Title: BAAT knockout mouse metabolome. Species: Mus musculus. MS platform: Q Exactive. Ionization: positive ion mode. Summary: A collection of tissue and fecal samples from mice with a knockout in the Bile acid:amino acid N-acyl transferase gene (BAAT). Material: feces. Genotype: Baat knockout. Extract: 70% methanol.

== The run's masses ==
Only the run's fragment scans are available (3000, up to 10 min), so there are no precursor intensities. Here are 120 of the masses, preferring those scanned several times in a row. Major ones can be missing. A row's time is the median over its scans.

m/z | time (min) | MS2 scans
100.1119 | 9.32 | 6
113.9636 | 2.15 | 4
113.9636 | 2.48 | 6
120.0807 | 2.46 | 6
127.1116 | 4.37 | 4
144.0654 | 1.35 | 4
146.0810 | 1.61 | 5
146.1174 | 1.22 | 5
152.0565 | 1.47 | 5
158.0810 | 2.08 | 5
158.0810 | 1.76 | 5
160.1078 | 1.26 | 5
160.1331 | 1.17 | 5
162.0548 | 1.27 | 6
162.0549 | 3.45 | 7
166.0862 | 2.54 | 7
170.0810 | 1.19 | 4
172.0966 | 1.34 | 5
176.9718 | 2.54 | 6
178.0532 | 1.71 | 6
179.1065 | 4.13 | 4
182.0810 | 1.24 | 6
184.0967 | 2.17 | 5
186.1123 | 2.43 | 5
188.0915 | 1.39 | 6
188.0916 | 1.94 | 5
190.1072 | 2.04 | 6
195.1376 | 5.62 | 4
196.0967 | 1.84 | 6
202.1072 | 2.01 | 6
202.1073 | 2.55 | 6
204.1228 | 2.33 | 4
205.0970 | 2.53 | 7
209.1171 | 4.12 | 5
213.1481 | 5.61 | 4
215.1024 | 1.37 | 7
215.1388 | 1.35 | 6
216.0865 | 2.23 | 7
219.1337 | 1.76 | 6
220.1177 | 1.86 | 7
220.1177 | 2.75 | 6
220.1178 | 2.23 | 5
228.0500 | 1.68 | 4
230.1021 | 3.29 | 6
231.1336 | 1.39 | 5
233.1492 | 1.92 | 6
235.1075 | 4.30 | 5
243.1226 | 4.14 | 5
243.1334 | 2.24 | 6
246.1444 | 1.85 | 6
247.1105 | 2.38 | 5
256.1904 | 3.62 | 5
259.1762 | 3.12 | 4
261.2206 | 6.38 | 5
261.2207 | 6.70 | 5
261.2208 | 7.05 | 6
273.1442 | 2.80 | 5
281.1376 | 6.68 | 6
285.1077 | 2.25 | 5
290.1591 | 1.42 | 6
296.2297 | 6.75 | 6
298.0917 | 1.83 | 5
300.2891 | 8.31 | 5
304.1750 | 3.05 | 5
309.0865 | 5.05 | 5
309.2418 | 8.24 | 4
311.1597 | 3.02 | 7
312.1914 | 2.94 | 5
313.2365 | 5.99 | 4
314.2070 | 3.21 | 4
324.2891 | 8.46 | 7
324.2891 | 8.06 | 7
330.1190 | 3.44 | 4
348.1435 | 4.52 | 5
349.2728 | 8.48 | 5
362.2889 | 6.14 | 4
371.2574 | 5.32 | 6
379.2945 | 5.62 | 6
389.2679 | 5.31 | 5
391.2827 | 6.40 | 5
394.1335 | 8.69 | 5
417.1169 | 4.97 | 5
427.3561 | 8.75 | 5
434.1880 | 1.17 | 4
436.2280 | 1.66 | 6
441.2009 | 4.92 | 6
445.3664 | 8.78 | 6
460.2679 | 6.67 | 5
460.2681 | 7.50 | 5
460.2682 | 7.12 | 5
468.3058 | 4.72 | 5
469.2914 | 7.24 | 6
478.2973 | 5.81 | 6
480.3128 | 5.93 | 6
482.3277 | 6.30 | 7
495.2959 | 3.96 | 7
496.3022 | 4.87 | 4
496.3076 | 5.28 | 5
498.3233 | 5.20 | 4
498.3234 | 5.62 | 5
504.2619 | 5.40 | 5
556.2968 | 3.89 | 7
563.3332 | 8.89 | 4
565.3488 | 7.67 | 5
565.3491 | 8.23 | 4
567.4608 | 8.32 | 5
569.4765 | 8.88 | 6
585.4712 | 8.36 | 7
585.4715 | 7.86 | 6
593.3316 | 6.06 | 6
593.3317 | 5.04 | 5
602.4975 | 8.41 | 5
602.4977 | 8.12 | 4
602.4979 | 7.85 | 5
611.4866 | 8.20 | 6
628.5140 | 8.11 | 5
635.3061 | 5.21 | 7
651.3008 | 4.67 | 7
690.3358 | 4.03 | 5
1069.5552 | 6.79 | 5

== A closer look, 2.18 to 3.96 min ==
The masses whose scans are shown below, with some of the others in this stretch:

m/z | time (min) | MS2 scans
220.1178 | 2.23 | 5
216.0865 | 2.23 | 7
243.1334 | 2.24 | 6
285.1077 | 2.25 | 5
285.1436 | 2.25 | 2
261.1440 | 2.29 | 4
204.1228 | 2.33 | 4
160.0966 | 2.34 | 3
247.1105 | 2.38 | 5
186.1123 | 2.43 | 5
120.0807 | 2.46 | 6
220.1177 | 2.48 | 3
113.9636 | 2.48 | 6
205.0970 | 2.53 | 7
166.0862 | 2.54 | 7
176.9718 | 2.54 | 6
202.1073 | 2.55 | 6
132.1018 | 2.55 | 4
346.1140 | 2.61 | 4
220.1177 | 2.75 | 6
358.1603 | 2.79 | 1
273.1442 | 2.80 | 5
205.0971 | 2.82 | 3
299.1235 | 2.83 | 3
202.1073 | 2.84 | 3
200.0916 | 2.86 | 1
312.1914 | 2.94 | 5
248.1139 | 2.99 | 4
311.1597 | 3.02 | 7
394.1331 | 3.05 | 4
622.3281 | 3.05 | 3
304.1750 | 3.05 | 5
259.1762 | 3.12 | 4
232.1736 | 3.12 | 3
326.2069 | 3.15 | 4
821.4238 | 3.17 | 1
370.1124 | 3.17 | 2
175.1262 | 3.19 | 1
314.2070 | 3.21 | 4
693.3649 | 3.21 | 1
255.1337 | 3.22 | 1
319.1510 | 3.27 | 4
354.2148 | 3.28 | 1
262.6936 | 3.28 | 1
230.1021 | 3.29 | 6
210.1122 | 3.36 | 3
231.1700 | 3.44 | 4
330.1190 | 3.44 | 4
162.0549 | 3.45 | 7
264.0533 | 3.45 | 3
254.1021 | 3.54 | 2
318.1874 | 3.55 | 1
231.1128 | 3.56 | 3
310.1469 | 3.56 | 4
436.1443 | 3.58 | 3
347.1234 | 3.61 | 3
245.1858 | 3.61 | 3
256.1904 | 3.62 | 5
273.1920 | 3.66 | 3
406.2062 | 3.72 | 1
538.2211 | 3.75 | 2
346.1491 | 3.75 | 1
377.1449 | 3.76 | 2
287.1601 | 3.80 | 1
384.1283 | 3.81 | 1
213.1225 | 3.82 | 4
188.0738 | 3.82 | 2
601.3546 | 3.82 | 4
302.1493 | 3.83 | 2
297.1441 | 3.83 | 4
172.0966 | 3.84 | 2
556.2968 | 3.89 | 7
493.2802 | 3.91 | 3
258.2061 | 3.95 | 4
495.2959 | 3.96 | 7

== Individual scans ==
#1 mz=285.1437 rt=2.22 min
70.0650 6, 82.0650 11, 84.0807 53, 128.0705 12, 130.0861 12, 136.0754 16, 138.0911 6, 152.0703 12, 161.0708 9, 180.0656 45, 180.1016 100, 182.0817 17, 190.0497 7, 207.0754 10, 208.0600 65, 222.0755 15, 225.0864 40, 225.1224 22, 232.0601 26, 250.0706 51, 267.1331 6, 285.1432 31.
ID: C13H21N2O5+; most likely C13H20N2O5 as [M+H]+. No structure assigned.
Ranked candidates for C13H20N2O5 [M+H]+: CC(=O)NC(CCCCNC=C1CCOC1=O)C(=O)O (in silico) (0.13) | other (0.87)
Peak formulas, by exact mass: 70.0650 C4H8N+ | 82.0650 C5H8N+ | 84.0807 C5H10N+ | 128.0705 C6H10NO2+ (C7H11NO3 lost) | 130.0861 C6H12NO2+ (C7H9NO3 lost) | 136.0754 C8H10NO+ (C5H11NO4 lost) | 138.0911 C8H12NO+ (C5H9NO4 lost) | 152.0703 C8H10NO2+ (C5H11NO3 lost) | 180.0656 C9H10NO3+ (C4H11NO2 lost) | 180.1016 C10H14NO2+ (C3H7NO3 lost) | 182.0817 C9H12NO3+ (C4H9NO2 lost) | 190.0497 C10H8NO3+ | 207.0754 C10H11N2O3+ | 208.0600 C10H10NO4+ | 222.0755 C11H12NO4+ | 225.0864 C10H13N2O4+ (C3H8O lost) | 225.1224 C11H17N2O3+ (C2H4O2 lost) | 267.1331 C13H19N2O4+ (H2O lost) | 285.1432 C13H21N2O5+ (precursor)

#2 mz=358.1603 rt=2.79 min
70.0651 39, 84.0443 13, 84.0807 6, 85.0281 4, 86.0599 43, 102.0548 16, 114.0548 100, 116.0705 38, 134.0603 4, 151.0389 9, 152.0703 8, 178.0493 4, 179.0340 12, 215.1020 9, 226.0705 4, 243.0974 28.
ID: Tentative composition C15H24N3O7+. Another ion of the same compound would help confirm this.
Peak formulas, by exact mass: 70.0651 C4H8N+ | 84.0443 C4H6NO+ | 84.0807 C5H10N+ | 85.0281 C4H5O2+ | 86.0599 C4H8NO+ | 102.0548 C4H8NO2+ | 114.0548 C5H8NO2+ | 116.0705 C5H10NO2+ | 134.0603 C8H8NO+ | 151.0389 C8H7O3+ | 152.0703 C8H10NO2+ | 178.0493 C9H8NO3+ (C6H16N2O4 lost) | 179.0340 C9H7O4+ (C6H17N3O3 lost) | 215.1020 C9H15N2O4+ (C6H9NO3 lost) | 226.0705 C10H12NO5+ (C5H12N2O2 lost) | 243.0974 C10H15N2O5+ (C5H9NO2 lost)

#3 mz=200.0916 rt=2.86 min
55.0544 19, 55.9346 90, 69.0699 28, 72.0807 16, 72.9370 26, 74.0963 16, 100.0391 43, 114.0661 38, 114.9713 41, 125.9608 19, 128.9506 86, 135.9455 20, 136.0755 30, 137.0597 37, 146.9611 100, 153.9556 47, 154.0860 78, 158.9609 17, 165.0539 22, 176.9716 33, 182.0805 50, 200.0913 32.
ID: Tentative composition C9H14NO4+. Another ion of the same compound would help confirm this.

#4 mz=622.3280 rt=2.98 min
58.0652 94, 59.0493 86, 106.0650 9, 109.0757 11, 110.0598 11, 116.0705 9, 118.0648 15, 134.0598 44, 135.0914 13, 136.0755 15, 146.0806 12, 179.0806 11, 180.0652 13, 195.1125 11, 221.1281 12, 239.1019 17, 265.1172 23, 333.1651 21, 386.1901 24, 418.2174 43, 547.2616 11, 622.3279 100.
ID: Low-mass fragments fit 146.0806 C6H12NO3+, 136.0755 C8H10NO+, 135.0914 C8H11N2+, 118.0648 C8H8N+, 116.0705 C5H10NO2+, 110.0598 C6H8NO+, 109.0757 C6H9N2+, 106.0650 C7H8N+, 59.0493 C3H7O+, 58.0652 C3H8N+. Often a marker: 136.0755 (tyrosine immonium); isomers are possible.

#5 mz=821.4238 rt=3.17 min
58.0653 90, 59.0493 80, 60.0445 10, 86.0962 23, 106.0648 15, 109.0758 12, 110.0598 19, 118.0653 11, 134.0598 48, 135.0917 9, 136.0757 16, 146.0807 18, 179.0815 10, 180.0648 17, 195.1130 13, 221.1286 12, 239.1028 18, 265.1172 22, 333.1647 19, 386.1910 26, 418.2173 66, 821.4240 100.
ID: Low-mass fragments fit 146.0807 C6H12NO3+, 136.0757 C8H10NO+, 135.0917 C8H11N2+, 118.0653 C8H8N+, 110.0598 C6H8NO+, 109.0758 C6H9N2+, 106.0648 C7H8N+, 86.0962 C5H12N+, 60.0445 C2H6NO+, 59.0493 C3H7O+, 58.0653 C3H8N+. Often a marker: 136.0757 (tyrosine immonium), 86.0962 (leucine or isoleucine immonium); isomers are possible.

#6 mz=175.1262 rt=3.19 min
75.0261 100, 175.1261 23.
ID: C8H19N2S+; most likely C8H18N2S as [M+H]+. No structure assigned.
Peak formulas, by exact mass: 75.0261 C3H7S+ (C5H12N2 lost) | 175.1261 C8H19N2S+ (precursor)

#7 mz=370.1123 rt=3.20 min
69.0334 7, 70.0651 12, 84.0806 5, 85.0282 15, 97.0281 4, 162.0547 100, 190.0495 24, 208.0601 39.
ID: Ion formula C16H20NO9+; adduct and structure open.
Peak formulas, by exact mass: 69.0334 C4H5O+ | 70.0651 C4H8N+ | 84.0806 C5H10N+ | 85.0282 C4H5O2+ | 97.0281 C5H5O2+ | 162.0547 C9H8NO2+ | 190.0495 C10H8NO3+ (C6H12O6 lost) | 208.0601 C10H10NO4+ (C6H10O5 lost)

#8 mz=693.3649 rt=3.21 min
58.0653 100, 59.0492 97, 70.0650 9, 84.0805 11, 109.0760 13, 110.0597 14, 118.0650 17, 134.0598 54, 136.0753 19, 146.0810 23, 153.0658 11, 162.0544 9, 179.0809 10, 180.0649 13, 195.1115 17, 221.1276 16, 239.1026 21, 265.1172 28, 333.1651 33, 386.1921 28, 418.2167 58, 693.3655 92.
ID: Formula C39H45FN8O3 ([M+H]+), rings plus double bonds: 21. No structure assigned.
Peak formulas, by exact mass: 58.0653 C3H8N+ | 59.0492 C3H7O+ | 70.0650 C4H8N+ | 84.0805 C5H10N+ | 110.0597 C6H8NO+ | 118.0650 C8H8N+ | 134.0598 C8H8NO+ | 136.0753 C8H10NO+ | 146.0810 C6H12NO3+ | 162.0544 C9H8NO2+ | 179.0809 C9H11N2O2+ | 180.0649 C9H10NO3+ | 239.1026 C12H11N6+ | 693.3655 C39H46FN8O3+ (precursor)

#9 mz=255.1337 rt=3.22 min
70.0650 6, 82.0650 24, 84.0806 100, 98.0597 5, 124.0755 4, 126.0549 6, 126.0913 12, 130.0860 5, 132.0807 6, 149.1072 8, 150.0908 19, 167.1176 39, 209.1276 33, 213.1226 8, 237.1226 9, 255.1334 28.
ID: Ion formula C12H19N2O4+; adduct and structure open. Likely class: Carboxylic acids and derivatives.
Peak formulas, by exact mass: 70.0650 C4H8N+ (C8H11NO4 lost) | 82.0650 C5H8N+ (C7H11NO4 lost) | 84.0806 C5H10N+ (C7H9NO4 lost) | 98.0597 C5H8NO+ (C7H11NO3 lost) | 124.0755 C7H10NO+ (C5H9NO3 lost) | 126.0549 C6H8NO2+ (C6H11NO2 lost) | 126.0913 C7H12NO+ (C5H7NO3 lost) | 130.0860 C6H12NO2+ (C6H7NO2 lost) | 132.0807 C9H10N+ (C3H9NO4 lost) | 149.1072 C9H13N2+ (C3H6O4 lost) | 150.0908 C9H12NO+ (C3H7NO3 lost) | 167.1176 C9H15N2O+ (C3H4O3 lost) | 209.1276 C11H17N2O2+ (CH2O2 lost) | 213.1226 C10H17N2O3+ (C2H2O lost) | 237.1226 C12H17N2O3+ (H2O lost) | 255.1334 C12H19N2O4+ (precursor)

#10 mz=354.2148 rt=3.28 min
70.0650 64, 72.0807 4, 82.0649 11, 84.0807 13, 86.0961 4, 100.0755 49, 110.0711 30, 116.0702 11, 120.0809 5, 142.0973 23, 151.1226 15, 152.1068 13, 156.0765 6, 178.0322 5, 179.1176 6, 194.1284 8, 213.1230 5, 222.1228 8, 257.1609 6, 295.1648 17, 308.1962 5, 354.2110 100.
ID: C16H28N5O4+; most likely C16H27N5O4 as [M+H]+. No structure assigned. Likely class: Carboxylic acids and derivatives.
Peak formulas, by exact mass: 70.0650 C4H8N+ | 72.0807 C4H10N+ | 82.0649 C5H8N+ | 84.0807 C5H10N+ | 86.0961 C5H12N+ | 100.0755 C5H10NO+ | 110.0711 C5H8N3+ | 116.0702 C5H10NO2+ | 120.0809 C8H10N+ | 142.0973 C6H12N3O+ | 151.1226 C9H15N2+ | 152.1068 C9H14NO+ | 156.0765 C6H10N3O2+ (C10H18N2O2 lost) | 179.1176 C10H15N2O+ (C6H13N3O3 lost) | 194.1284 C10H16N3O+ (C6H12N2O3 lost) | 213.1230 C10H17N2O3+ (C6H11N3O lost) | 222.1228 C11H16N3O2+ (C5H12N2O2 lost) | 257.1609 C11H21N4O3+ (C5H7NO lost) | 295.1648 C15H23N2O4+ (CH5N3 lost) | 354.2110 C16H28N5O4+ (precursor)

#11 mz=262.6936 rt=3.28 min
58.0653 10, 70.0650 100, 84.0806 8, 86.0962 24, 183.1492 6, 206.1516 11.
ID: Low-mass fragments fit 58.0653 C3H8N+.

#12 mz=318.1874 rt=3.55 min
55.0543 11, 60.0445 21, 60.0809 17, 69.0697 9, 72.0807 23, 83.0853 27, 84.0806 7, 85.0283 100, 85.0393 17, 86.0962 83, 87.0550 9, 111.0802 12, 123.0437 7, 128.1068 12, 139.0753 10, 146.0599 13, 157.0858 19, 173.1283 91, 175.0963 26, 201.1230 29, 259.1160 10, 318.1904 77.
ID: Low-mass fragments fit 128.1068 C7H14NO+, 111.0802 C7H11O+, 87.0550 C3H7N2O+, 86.0962 C5H12N+, 85.0393 C3H5N2O+, 85.0283 C4H5O2+, 84.0806 C5H10N+, 83.0853 C6H11+, 72.0807 C4H10N+, 69.0697 C5H9+, 60.0809 C3H10N+, 60.0445 C2H6NO+, 55.0543 C4H7+. Often a marker: 86.0962 (leucine or isoleucine immonium), 85.0283 (the acylcarnitine marker); isomers are possible.

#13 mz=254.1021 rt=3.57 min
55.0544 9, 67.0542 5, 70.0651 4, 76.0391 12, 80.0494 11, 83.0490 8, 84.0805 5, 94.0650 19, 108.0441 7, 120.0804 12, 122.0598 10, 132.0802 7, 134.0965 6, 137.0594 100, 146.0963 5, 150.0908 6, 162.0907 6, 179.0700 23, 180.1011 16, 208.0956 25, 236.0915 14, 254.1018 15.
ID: C12H16NO5+; most likely C12H15NO5 as [M+H]+. No structure assigned.
Ranked candidates for C12H15NO5 [M+H]+: 2-[3-(4-hydroxy-3-methoxyphenyl)propanoylamino]acetic acid, COc1cc(CCC(=O)NCC(=O)O)ccc1O (in silico) (0.17) | Dihydroferuloylglycine, COc1cc(CCC(=O)OC(=O)CN)ccc1O (0.05) | other (0.78)
Peak formulas, by exact mass: 55.0544 C4H7+ (C8H9NO5 lost) | 67.0542 C5H7+ (C7H9NO5 lost) | 70.0651 C4H8N+ (C8H8O5 lost) | 76.0391 C2H6NO2+ (C10H10O3 lost) | 80.0494 C5H6N+ (C7H10O5 lost) | 83.0490 C5H7O+ (C7H9NO4 lost) | 84.0805 C5H10N+ (C7H6O5 lost) | 94.0650 C6H8N+ (C6H8O5 lost) | 108.0441 C6H6NO+ (C6H10O4 lost) | 120.0804 C8H10N+ (C4H6O5 lost) | 122.0598 C7H8NO+ (C5H8O4 lost) | 132.0802 C9H10N+ (C3H6O5 lost) | 134.0965 C9H12N+ (C3H4O5 lost) | 137.0594 C8H9O2+ (C4H7NO3 lost) | 146.0963 C10H12N+ (C2H4O5 lost) | 150.0908 C9H12NO+ (C3H4O4 lost) | 162.0907 C10H12NO+ (C2H4O4 lost) | 179.0700 C10H11O3+ (C2H5NO2 lost) | 180.1011 C10H14NO2+ (C2H2O3 lost) | 208.0956 C11H14NO3+ (CH2O2 lost) | 236.0915 C12H14NO4+ (H2O lost) | 254.1018 C12H16NO5+ (precursor)

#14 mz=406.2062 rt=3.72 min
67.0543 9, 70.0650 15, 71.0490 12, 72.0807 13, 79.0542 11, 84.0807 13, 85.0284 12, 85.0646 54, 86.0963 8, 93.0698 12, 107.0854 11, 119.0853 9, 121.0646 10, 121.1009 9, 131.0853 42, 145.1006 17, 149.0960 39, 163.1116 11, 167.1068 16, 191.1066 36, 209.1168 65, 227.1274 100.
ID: Ion formula C18H32NO9+; adduct and structure open.
Peak formulas, by exact mass: 67.0543 C5H7+ | 71.0490 C4H7O+ | 79.0542 C6H7+ | 85.0284 C4H5O2+ | 85.0646 C5H9O+ | 93.0698 C7H9+ | 107.0854 C8H11+ | 119.0853 C9H11+ | 121.0646 C8H9O+ | 121.1009 C9H13+ | 131.0853 C10H11+ | 145.1006 C11H13+ | 149.0960 C10H13O+ | 163.1116 C11H15O+ | 167.1068 C10H15O2+ | 191.1066 C12H15O2+ | 209.1168 C12H17O3+ (C6H15NO6 lost) | 227.1274 C12H19O4+ (C6H13NO5 lost)

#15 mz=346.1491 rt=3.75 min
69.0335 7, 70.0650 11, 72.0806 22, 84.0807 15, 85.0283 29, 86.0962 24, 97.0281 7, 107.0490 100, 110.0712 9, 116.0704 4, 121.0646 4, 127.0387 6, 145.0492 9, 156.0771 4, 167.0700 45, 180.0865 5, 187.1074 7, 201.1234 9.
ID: Ion formula C15H24NO8+; adduct and structure open.
Peak formulas, by exact mass: 69.0335 C4H5O+ | 85.0283 C4H5O2+ | 97.0281 C5H5O2+ | 107.0490 C7H7O+ | 121.0646 C8H9O+ | 127.0387 C6H7O3+ | 145.0492 C6H9O4+ | 167.0700 C9H11O3+ (C6H13NO5 lost) | 180.0865 C6H14NO5+ (C9H10O3 lost)

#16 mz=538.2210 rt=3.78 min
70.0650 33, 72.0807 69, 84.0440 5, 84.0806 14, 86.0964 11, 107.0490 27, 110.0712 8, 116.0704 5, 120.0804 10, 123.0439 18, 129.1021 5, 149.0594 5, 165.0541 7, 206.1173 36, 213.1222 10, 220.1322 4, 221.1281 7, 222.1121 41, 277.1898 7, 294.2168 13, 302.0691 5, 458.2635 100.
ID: C25H36N3O8S+; most likely C25H35N3O8S as [M+H]+. No structure assigned.
Peak formulas, by exact mass: 70.0650 C4H8N+ | 72.0807 C4H10N+ | 84.0440 C4H6NO+ | 84.0806 C5H10N+ | 86.0964 C5H12N+ | 107.0490 C7H7O+ | 110.0712 C5H8N3+ | 116.0704 C5H10NO2+ | 120.0804 C8H10N+ | 123.0439 C7H7O2+ | 129.1021 C6H13N2O+ | 149.0594 C9H9O2+ | 165.0541 C9H9O3+ | 206.1173 C12H16NO2+ | 213.1222 C10H17N2O3+ | 220.1322 C13H18NO2+ | 221.1281 C12H17N2O2+ | 222.1121 C12H16NO3+ | 277.1898 C16H25N2O2+ | 294.2168 C16H28N3O2+ | 302.0691 C12H16NO6S+ | 458.2635 C25H36N3O5+ (SO3 lost)

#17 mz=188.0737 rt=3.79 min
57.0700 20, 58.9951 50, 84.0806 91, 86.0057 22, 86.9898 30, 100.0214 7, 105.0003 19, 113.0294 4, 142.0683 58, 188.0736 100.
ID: C8H14NO2S+; most likely C8H13NO2S as [M+H]+. No structure assigned. Likely class: Carboxylic acids and derivatives.
Ranked candidates for C8H13NO2S [M+H]+: 2-butan-2-yl-4,5-dihydro-1,3-thiazole-4-carboxylic acid, CCC(C)C1=NC(C(=O)O)CS1 (0.34) | CCCCC1=NC(C(=O)O)CS1 (in silico) (0.11) | other (0.55)
Peak formulas, by exact mass: 57.0700 C4H9+ (C4H5NO2S lost) | 58.9951 C2H3S+ (C6H11NO2 lost) | 84.0806 C5H10N+ (C3H4O2S lost) | 86.0057 C3H4NS+ (C5H10O2 lost) | 86.9898 C3H3OS+ (C5H11NO lost) | 100.0214 C4H6NS+ (C4H8O2 lost) | 105.0003 C3H5O2S+ (C5H9N lost) | 142.0683 C7H12NS+ (CH2O2 lost) | 188.0736 C8H14NO2S+ (precursor)

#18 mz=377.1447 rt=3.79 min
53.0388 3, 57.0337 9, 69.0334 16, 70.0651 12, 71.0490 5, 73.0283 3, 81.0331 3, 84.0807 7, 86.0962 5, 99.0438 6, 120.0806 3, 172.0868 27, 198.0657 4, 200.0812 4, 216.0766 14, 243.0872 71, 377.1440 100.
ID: Tentative: Riboflavin (C17H20N4O6, [M+H]+), Cc1cc2nc3c(=O)[nH]c(=O)nc-3n(CC(O)C(O)C(O)CO)c2cc1C, or a close isomer.
Peak formulas, by exact mass: 53.0388 C4H5+ | 57.0337 C3H5O+ | 69.0334 C4H5O+ | 71.0490 C4H7O+ | 73.0283 C3H5O2+ | 81.0331 C5H5O+ | 99.0438 C5H7O2+ | 172.0868 C10H10N3+ | 198.0657 C11H8N3O+ (C6H13NO5 lost) | 200.0812 C11H10N3O+ (C6H11NO5 lost) | 216.0766 C11H10N3O2+ (C6H11NO4 lost) | 243.0872 C12H11N4O2+ (C5H10O4 lost) | 377.1440 C17H21N4O6+ (precursor)

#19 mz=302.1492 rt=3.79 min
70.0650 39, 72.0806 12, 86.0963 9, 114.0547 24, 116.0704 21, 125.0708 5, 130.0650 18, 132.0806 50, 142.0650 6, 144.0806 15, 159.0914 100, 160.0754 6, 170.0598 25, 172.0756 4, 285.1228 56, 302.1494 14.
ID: Tentative: trp-pro (C16H19N3O3, [M+H]+), NC(Cc1c[nH]c2ccccc12)C(=O)N1CCCC1C(=O)O, or a close isomer.
Peak formulas, by exact mass: 132.0806 C9H10N+ (C7H10N2O3 lost) | 144.0806 C10H10N+ (C6H10N2O3 lost) | 159.0914 C10H11N2+ (C6H9NO3 lost) | 170.0598 C11H8NO+ (C5H12N2O2 lost) | 285.1228 C16H17N2O3+ (NH3 lost) | 302.1494 C16H20N3O3+ (precursor)

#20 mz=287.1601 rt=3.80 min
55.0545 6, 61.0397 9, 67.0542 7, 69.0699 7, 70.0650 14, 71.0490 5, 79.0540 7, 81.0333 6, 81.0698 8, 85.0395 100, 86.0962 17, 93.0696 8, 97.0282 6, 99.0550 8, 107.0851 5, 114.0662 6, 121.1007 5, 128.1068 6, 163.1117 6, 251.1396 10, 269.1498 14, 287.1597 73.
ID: Tentative composition C13H23N2O5+.
Peak formulas, by exact mass: 55.0545 C4H7+ | 67.0542 C5H7+ | 69.0699 C5H9+ | 70.0650 C4H8N+ | 71.0490 C4H7O+ | 79.0540 C6H7+ | 81.0333 C5H5O+ | 81.0698 C6H9+ | 85.0395 C3H5N2O+ | 86.0962 C5H12N+ | 93.0696 C7H9+ (C6H14N2O5 lost) | 97.0282 C5H5O2+ (C8H18N2O3 lost) | 99.0550 C4H7N2O+ (C9H16O4 lost) | 107.0851 C8H11+ (C5H12N2O5 lost) | 121.1007 C9H13+ (C4H10N2O5 lost) | 128.1068 C7H14NO+ (C6H9NO4 lost) | 163.1117 C11H15O+ (C2H8N2O4 lost) | 251.1396 C13H19N2O3+ (2 H2O lost) | 269.1498 C13H21N2O4+ (H2O lost) | 287.1597 C13H23N2O5+ (precursor)

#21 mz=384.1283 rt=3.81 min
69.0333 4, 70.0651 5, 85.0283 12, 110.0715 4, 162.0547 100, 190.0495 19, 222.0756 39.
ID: Tentative composition C17H22NO9+.
Peak formulas, by exact mass: 69.0333 C4H5O+ | 70.0651 C4H8N+ | 85.0283 C4H5O2+ | 162.0547 C9H8NO2+ | 190.0495 C10H8NO3+ (C7H14O6 lost) | 222.0756 C11H12NO4+ (C6H10O5 lost)

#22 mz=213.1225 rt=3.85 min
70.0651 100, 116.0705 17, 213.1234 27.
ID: Ion formula C10H17N2O3+; adduct and structure open.
Peak formulas, by exact mass: 70.0651 C4H8N+ (C6H9NO3 lost) | 116.0705 C5H10NO2+ (C5H7NO lost) | 213.1234 C10H17N2O3+ (precursor)

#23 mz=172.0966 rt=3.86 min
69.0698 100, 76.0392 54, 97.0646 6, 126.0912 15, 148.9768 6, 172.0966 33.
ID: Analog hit: *N=CC(=O)O with * = one 8:1 acyl chain | [M+H]+ | delta -26.0157 | -C2H2. That gives C8H13NO3 ([M+H]+). Treat the relationship as a lead only.
Peak formulas, by exact mass: 69.0698 C5H9+ (C3H5NO3 lost) | 76.0392 C2H6NO2+ (C6H8O lost) | 97.0646 C6H9O+ (C2H5NO2 lost) | 126.0912 C7H12NO+ (CH2O2 lost) | 172.0966 C8H14NO3+ (precursor)

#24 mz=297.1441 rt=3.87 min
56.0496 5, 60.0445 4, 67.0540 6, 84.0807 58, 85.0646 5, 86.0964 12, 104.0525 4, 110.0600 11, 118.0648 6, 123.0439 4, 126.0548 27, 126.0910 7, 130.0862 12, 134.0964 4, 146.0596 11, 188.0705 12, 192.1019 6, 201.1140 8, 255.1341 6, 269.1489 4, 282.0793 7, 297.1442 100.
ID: C14H21N2O5+; most likely C14H20N2O5 as [M+H]+. No structure assigned.
Ranked candidates for C14H20N2O5 [M+H]+: CC(=O)NC(CCCCn1cc(O)c(=O)cc1C)C(=O)O (in silico) (0.10) | CC(=O)NC(CCCCn1ccc(=O)c(O)c1C)C(=O)O (in silico) (0.07) | other (0.83)
Peak formulas, by exact mass: 56.0496 C3H6N+ | 60.0445 C2H6NO+ | 67.0540 C5H7+ | 84.0807 C5H10N+ | 85.0646 C5H9O+ | 86.0964 C5H12N+ | 110.0600 C6H8NO+ (C8H13NO4 lost) | 118.0648 C8H8N+ (C6H13NO5 lost) | 123.0439 C7H7O2+ (C7H14N2O3 lost) | 126.0548 C6H8NO2+ (C8H13NO3 lost) | 126.0910 C7H12NO+ (C7H9NO4 lost) | 130.0862 C6H12NO2+ (C8H9NO3 lost) | 134.0964 C9H12N+ (C5H9NO5 lost) | 146.0596 C9H8NO+ (C5H13NO4 lost) | 188.0705 C11H10NO2+ | 192.1019 C11H14NO2+ (C3H7NO3 lost) | 201.1140 C13H15NO+• | 255.1341 C12H19N2O4+ (C2H2O lost) | 269.1489 C13H21N2O4+ (CO lost) | 297.1442 C14H21N2O5+ (precursor)

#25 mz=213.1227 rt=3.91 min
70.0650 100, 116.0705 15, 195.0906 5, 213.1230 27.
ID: Ion formula C10H17N2O3+; adduct and structure open.
Peak formulas, by exact mass: 70.0650 C4H8N+ (C6H9NO3 lost) | 116.0705 C5H10NO2+ (C5H7NO lost) | 213.1230 C10H17N2O3+ (precursor)

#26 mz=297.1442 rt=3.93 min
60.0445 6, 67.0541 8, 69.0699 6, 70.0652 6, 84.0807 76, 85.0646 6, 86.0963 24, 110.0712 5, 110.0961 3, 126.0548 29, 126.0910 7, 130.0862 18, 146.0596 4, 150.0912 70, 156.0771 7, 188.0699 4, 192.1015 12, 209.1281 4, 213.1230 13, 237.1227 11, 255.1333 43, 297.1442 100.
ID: C14H21N2O5+; most likely C14H20N2O5 as [M+H]+. No structure assigned.
Ranked candidates: CC(=O)NC(CCCCn1cc(O)c(=O)cc1C)C(=O)O as [M+H]+ (in silico) (0.15) | CC(=O)NC(CCCCN1C(C)=C(O)C(=O)C1(C)O)C(=O)O as [M+H-H2O]+ (0.03) | other (0.82)
Peak formulas, by exact mass: 60.0445 C2H6NO+ | 67.0541 C5H7+ | 69.0699 C5H9+ | 70.0652 C4H8N+ | 84.0807 C5H10N+ | 85.0646 C5H9O+ | 86.0963 C5H12N+ | 110.0961 C7H12N+ (C7H9NO5 lost) | 126.0548 C6H8NO2+ (C8H13NO3 lost) | 126.0910 C7H12NO+ (C7H9NO4 lost) | 130.0862 C6H12NO2+ (C8H9NO3 lost) | 146.0596 C9H8NO+ (C5H13NO4 lost) | 150.0912 C9H12NO+ (C5H9NO4 lost) | 188.0699 C11H10NO2+ | 192.1015 C11H14NO2+ (C3H7NO3 lost) | 209.1281 C11H17N2O2+ (C3H4O3 lost) | 213.1230 C10H17N2O3+ (C4H4O2 lost) | 237.1227 C12H17N2O3+ (C2H4O2 lost) | 255.1333 C12H19N2O4+ (C2H2O lost) | 297.1442 C14H21N2O5+ (precursor)

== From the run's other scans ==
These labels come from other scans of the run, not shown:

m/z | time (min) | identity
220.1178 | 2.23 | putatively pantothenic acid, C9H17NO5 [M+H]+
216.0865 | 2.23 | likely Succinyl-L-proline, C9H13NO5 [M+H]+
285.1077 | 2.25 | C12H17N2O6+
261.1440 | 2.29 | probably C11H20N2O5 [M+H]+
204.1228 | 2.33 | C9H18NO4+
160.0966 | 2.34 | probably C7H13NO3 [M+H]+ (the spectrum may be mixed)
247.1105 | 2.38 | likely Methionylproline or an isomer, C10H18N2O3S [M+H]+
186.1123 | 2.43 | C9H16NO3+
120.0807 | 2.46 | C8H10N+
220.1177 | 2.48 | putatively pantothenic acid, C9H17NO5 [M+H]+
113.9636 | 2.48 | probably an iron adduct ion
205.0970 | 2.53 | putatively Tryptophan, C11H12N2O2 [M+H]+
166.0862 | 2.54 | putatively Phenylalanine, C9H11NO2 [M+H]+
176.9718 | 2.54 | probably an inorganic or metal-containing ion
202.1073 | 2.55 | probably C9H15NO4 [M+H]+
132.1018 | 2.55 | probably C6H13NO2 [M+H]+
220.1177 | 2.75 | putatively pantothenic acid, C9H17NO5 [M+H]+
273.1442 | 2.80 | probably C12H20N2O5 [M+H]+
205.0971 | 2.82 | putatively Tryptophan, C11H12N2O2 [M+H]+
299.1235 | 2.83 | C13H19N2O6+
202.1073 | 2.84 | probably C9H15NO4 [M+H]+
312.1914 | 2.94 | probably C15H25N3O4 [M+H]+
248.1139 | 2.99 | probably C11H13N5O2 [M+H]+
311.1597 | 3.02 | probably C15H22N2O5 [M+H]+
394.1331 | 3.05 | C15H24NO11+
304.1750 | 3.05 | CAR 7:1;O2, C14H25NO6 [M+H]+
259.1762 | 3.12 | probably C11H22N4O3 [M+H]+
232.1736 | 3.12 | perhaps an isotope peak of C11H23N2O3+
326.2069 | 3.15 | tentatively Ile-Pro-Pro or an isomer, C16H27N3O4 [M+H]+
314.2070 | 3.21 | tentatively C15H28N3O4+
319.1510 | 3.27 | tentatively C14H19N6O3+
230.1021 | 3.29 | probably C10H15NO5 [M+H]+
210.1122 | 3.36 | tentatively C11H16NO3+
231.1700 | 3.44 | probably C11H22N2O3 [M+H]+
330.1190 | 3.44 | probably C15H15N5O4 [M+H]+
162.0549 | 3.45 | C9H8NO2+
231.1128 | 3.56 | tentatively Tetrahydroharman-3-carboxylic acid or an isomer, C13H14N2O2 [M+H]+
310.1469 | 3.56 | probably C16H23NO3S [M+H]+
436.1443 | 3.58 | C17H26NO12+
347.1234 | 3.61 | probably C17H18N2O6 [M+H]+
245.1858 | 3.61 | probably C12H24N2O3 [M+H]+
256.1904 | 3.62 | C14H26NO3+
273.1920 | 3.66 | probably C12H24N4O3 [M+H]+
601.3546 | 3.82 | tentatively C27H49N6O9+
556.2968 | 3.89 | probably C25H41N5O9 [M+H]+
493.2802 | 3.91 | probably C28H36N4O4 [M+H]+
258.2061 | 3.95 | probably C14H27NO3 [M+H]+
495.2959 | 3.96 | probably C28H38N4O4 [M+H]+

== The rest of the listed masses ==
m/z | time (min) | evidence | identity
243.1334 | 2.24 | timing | probably [M+H-H2O]+ of the molecule that gives 261.1440 (C11H20N2O5)
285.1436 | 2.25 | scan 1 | probably C13H20N2O5 [M+H]+
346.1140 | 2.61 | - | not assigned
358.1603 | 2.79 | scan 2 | tentatively C15H24N3O7+
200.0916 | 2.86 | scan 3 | tentatively C9H14NO4+
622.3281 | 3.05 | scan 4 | not assigned
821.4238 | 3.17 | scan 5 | not assigned
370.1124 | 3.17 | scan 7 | C16H20NO9+
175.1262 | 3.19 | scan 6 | probably C8H18N2S [M+H]+
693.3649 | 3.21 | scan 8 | probably C39H45FN8O3 [M+H]+
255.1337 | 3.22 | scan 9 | C12H19N2O4+
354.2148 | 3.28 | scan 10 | probably C16H27N5O4 [M+H]+
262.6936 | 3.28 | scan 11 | not assigned
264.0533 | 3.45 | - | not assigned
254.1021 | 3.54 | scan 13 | probably C12H15NO5 [M+H]+
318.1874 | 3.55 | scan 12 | not assigned
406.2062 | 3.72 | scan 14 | C18H32NO9+
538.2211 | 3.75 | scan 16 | probably C25H35N3O8S [M+H]+
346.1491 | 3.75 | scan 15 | C15H24NO8+
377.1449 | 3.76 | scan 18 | tentatively Riboflavin or an isomer, C17H20N4O6 [M+H]+
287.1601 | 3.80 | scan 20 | tentatively C13H23N2O5+
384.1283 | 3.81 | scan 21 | tentatively C17H22NO9+
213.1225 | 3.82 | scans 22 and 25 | C10H17N2O3+
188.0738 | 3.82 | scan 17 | probably C8H13NO2S [M+H]+
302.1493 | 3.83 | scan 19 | tentatively trp-pro or an isomer, C16H19N3O3 [M+H]+
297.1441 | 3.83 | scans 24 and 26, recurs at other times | probably C14H20N2O5 [M+H]+ (perhaps background, or a peak's tail)
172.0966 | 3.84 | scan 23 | probably C8H13NO3 [M+H]+

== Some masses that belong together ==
- At 2.29 min, 2 masses probably come from one molecule, C11H20N2O5: 261.1440 [M+H]+ and 243.1334 [M+H-H2O]+.